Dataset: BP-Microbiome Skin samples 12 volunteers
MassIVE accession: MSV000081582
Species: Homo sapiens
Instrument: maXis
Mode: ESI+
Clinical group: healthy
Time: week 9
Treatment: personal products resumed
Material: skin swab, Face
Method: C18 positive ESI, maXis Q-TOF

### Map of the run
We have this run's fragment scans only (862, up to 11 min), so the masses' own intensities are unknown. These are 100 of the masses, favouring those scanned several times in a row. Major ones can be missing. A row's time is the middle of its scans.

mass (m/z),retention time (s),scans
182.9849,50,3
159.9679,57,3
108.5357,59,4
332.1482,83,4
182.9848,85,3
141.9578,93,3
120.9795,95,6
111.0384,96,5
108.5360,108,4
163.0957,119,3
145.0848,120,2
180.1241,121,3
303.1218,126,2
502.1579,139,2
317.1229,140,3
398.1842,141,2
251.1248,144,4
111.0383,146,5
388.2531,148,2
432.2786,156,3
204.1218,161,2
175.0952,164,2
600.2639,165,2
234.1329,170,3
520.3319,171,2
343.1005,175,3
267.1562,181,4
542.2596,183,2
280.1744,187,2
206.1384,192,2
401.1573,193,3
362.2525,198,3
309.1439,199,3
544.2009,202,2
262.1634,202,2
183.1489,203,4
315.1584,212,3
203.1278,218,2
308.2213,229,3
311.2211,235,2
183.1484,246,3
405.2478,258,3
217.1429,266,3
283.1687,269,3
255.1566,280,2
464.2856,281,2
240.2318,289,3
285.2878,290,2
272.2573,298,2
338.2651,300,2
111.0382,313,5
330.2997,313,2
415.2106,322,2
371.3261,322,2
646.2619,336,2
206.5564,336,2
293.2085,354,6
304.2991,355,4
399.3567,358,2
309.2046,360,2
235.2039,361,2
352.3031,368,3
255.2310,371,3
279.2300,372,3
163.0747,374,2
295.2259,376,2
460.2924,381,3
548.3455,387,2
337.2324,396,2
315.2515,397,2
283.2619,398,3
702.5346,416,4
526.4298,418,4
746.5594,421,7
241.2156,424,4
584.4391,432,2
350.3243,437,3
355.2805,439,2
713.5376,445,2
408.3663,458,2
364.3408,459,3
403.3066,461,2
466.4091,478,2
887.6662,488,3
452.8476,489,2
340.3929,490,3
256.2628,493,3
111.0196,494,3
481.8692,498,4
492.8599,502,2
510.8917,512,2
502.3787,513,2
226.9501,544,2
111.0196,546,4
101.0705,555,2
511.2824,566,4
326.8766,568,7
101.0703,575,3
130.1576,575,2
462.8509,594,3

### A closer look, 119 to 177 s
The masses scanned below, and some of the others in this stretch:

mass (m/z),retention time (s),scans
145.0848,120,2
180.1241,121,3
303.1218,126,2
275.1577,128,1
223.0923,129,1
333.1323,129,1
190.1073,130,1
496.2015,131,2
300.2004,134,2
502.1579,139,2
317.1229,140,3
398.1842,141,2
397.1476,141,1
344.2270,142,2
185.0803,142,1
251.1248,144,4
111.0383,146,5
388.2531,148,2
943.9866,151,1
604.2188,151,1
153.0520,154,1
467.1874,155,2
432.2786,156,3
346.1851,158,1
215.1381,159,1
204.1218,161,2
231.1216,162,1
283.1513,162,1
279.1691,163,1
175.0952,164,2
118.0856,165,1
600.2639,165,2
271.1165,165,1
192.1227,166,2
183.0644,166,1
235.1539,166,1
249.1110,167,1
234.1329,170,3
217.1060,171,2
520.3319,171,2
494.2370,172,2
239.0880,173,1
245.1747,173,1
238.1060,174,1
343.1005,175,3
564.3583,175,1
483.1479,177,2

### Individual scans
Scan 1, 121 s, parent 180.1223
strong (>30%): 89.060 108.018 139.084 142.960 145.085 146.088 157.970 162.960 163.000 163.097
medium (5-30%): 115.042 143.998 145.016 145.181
Precursor loses NH3 to 163.097, H2O + NH3 to 145.085. Small ions: 89.060 C4H9O2+. Commonly read as 89.060 (polyethylene glycol unit), though other structures fit.

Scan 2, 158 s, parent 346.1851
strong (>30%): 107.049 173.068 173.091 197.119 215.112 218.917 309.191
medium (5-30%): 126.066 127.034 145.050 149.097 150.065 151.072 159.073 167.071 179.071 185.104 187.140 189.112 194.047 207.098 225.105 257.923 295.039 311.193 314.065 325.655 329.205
Tentative composition C16H28NO7+. A better scan would help confirm this. Much of the strong signal is not assigned to this ion.

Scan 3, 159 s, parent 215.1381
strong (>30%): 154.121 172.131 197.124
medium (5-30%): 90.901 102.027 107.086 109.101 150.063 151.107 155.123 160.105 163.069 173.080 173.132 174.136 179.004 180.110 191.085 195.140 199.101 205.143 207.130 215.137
The ion is C10H19N2O3+. A better scan would help confirm this. Much of the strong signal is not assigned to this ion.

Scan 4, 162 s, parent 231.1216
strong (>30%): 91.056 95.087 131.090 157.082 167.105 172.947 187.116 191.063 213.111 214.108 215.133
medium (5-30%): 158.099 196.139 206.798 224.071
Precursor loses H2O to 213.111, CH2O2 + H2O to 167.105.

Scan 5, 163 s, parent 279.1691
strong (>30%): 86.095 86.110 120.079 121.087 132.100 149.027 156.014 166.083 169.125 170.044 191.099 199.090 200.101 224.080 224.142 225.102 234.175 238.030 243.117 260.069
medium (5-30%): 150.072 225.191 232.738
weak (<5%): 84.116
Small ions: 86.095 C5H12N+. Commonly read as 86.095 (leucine or isoleucine immonium), though other structures fit. Tentative formulas, best first: C15H23N2O3+ 0.09.

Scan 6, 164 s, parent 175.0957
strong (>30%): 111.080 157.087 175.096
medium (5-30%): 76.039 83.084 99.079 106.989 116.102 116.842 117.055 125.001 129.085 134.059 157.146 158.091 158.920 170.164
[M+H]+ of C8H14O4; best candidate, uncertain: Suberic acid, O=C(O)CCCCCCC(=O)O. A better scan would help confirm this.
Ranked candidates for C8H14O4 [M+H]+: Suberic acid, O=C(O)CCCCCCC(=O)O (0.56); other (0.44)
Peak assignments: 83.084 C6H11+ (loss of C2H4O4); 111.080 C7H11O+ (loss of CH2O2 + H2O); 117.055 C5H9O3+ (loss of C3H6O); 157.087 C8H13O3+ (loss of H2O); 175.096 precursor

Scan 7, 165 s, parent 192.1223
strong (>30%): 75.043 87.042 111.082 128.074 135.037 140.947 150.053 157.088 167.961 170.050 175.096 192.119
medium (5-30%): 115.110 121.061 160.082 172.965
Elutes with scan 6, and the two masses fit one molecule, C8H14O4, as [M+H]+ there and [M+NH4]+ here. So this ion is probably C8H18NO4+.

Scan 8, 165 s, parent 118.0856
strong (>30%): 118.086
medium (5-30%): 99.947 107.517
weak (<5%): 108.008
Tentative composition C5H12NO2+. A better scan would help confirm this.

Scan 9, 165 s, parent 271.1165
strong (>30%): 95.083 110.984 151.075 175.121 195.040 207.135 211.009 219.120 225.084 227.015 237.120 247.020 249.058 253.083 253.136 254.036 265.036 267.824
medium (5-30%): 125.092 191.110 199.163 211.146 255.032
Tentative composition C11H20NaO6+. Another ion of the same compound would help confirm this. Much of the strong signal is not assigned to this ion.

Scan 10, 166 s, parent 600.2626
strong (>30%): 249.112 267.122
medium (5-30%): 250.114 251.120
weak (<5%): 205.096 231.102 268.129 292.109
[M+NH4]+ of C28H38O13; a weak lead is Lyoniresinol 9'-glucoside, COc1cc(C2c3c(cc(OC)c(O)c3OC)CC(CO)C2COC2OC(CO)C(O)C(O)C2O)cc(OC)c1O or something close to it.
Peak assignments: 231.102 C14H15O3+; 249.112 C14H17O4+; 267.122 C14H19O5+

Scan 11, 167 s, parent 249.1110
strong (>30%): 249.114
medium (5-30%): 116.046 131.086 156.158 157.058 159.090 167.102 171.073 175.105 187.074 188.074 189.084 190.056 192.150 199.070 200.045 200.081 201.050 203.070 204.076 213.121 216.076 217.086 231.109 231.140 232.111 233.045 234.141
The ion is C14H17O4+. A better scan would help confirm this. Much of the strong signal is not assigned to this ion.

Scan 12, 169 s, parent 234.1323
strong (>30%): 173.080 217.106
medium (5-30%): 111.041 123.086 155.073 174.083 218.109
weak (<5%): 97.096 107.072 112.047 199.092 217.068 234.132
[M+NH4]+ of C10H16O5; best candidate, uncertain: Lactone G (AA-DEG), O=C1CCCCC(=O)OCCOCCO1. A better scan would help confirm this.
Ranked candidates for C10H16O5 [M+NH4]+: Lactone G (AA-DEG), O=C1CCCCC(=O)OCCOCCO1 (0.60); 6-(2-ethenoxyethoxy)-6-oxohexanoic acid, C=COCCOC(=O)CCCCC(=O)O (0.03); other (0.37)
Peak assignments: 173.080 C8H13O4+ (loss of C2H7NO); 217.106 C10H17O5+ (loss of NH3); 234.132 precursor

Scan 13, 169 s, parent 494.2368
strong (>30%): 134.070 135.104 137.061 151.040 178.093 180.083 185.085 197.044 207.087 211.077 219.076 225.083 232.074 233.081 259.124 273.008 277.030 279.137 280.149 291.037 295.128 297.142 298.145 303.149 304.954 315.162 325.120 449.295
Tentative composition C25H36NO9+. A better scan would help confirm this.
Peak assignments: 137.061 C8H9O2+; 197.044 C9H9O5+; 207.087 C8H15O6+; 232.074 C16H10NO+; 233.081 C13H13O4+

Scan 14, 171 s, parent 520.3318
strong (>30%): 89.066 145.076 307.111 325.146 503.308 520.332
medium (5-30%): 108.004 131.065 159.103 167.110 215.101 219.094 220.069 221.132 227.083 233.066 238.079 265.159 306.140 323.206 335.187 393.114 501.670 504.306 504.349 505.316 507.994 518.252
Tentative composition C22H50NO12+. A better scan would help confirm this. Much of the strong signal is not assigned to this ion.

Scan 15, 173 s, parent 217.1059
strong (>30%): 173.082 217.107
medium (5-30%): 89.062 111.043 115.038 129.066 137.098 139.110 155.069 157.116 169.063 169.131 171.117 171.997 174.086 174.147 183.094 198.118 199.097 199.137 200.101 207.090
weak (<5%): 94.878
Appears at about the same time as scan 12, and the two masses fit one molecule, C10H16O5, as [M+NH4]+ there and [M+H]+ here. That would make the ion C10H17O5+.

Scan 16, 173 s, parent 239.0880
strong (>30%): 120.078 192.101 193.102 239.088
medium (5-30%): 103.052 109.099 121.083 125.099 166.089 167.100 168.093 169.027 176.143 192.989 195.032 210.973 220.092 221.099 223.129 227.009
Elutes with scan 12, and together they fit one molecule, C10H16O5, as [M+NH4]+ there and [M+Na]+ here. So this ion is probably C10H16NaO5+.

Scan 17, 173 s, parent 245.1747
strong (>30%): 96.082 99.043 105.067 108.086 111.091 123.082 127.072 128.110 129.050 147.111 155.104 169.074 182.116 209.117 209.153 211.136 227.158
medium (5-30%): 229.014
Tentative composition C13H25O4+. A better scan would help confirm this. Much of the strong signal is not assigned to this ion.

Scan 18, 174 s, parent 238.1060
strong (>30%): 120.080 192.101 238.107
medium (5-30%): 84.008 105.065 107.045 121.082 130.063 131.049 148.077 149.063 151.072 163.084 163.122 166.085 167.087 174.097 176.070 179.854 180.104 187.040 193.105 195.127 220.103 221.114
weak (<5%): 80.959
[M+H]+ of C12H15NO4; best candidate, uncertain: N-lactoyl-phenylalanine, CC(O)C(=O)NC(Cc1ccccc1)C(=O)O. Likely class: Carboxylic acids and derivatives.
Ranked candidates for C12H15NO4 [M+H]+: N-lactoyl-phenylalanine, CC(O)C(=O)NC(Cc1ccccc1)C(=O)O (0.57); 3-hydroxypropionyl phenylalanine, O=C(CCO)NC(Cc1ccccc1)C(=O)O (0.07); other (0.36)
Peak assignments: 84.008 C3H2NO2+; 120.080 C8H10N+; 131.049 C9H7O+; 166.085 C9H12NO2+ (loss of C3H4O2); 176.070 C10H10NO2+ (loss of C2H6O2); 192.101 C11H14NO2+ (loss of CH2O2); 238.107 precursor

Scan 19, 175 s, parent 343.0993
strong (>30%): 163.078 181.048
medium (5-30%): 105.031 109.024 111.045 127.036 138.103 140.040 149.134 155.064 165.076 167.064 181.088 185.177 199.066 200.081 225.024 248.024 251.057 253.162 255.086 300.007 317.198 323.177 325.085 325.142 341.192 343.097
Tentative composition C15H19O9+. A better scan would help confirm this. Much of the strong signal is not assigned to this ion.

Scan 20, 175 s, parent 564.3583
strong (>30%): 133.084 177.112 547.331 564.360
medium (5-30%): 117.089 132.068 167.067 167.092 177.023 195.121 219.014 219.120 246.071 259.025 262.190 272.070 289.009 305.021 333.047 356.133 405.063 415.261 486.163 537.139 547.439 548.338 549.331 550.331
Tentative composition C24H54NO13+. A better scan would help confirm this.

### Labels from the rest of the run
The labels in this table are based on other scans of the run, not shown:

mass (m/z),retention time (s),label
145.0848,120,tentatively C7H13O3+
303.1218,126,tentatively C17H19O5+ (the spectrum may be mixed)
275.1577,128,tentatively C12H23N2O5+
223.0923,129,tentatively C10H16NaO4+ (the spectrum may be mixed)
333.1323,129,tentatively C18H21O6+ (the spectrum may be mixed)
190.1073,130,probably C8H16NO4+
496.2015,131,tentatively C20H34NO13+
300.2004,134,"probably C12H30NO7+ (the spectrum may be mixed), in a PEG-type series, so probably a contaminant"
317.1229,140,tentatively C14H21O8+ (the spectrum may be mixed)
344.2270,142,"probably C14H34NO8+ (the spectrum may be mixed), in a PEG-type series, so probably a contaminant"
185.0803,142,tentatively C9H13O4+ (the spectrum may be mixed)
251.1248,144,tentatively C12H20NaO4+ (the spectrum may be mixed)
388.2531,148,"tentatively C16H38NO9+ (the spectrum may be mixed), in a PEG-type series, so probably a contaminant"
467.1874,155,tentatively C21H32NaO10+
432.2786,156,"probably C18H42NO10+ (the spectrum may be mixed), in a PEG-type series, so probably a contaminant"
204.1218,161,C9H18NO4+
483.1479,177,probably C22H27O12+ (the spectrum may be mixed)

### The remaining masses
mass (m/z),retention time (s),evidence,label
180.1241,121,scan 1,unlabelled
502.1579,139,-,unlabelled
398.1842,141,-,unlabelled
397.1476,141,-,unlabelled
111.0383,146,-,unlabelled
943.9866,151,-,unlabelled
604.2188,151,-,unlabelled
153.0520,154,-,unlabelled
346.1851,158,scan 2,tentatively C16H28NO7+ (the spectrum may be mixed)
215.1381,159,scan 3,probably C10H19N2O3+ (the spectrum may be mixed)
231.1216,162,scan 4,unlabelled
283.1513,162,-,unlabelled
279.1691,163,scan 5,unlabelled
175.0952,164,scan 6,"tentatively Suberic acid, C8H14O4 [M+H]+"
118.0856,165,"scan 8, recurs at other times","tentatively C5H12NO2+ (perhaps background, or a peak's tail)"
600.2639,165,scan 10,"tentatively Lyoniresinol 9'-glucoside or an isomer, C28H38O13 [M+NH4]+"
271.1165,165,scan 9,tentatively C11H20NaO6+ (the spectrum may be mixed)
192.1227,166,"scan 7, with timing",probably [M+NH4]+ of the molecule that gives 175.0952 (tentatively Suberic acid)
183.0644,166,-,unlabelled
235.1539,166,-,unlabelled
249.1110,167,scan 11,probably C14H17O4+ (the spectrum may be mixed)
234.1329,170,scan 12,"tentatively Lactone G (AA-DEG), C10H16O5 [M+NH4]+, usually a lab contaminant"
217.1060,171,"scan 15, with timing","probably [M+H]+ of the molecule that gives 234.1329 (tentatively Lactone G (AA-DEG)), usually a lab contaminant"
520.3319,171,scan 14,tentatively C22H50NO12+ (the spectrum may be mixed)
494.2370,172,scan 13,tentatively C25H36NO9+
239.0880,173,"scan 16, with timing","probably [M+Na]+ of the molecule that gives 234.1329 (tentatively Lactone G (AA-DEG)), usually a lab contaminant"
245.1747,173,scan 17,tentatively C13H25O4+ (the spectrum may be mixed)
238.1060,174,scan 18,"tentatively N-lactoyl-phenylalanine, C12H15NO4 [M+H]+"
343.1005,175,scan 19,tentatively C15H19O9+ (the spectrum may be mixed)
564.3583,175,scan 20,tentatively C24H54NO13+

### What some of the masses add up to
- At 164 s, 2 masses probably come from one molecule, tentatively Suberic acid (C8H14O4): 175.0952 [M+H]+ and 192.1227 [M+NH4]+.
- At 170 s, 3 masses probably come from one molecule, tentatively Lactone G (AA-DEG) (C10H16O5), usually a lab contaminant: 234.1329 [M+NH4]+, 217.1060 [M+H]+ and 239.0880 [M+Na]+.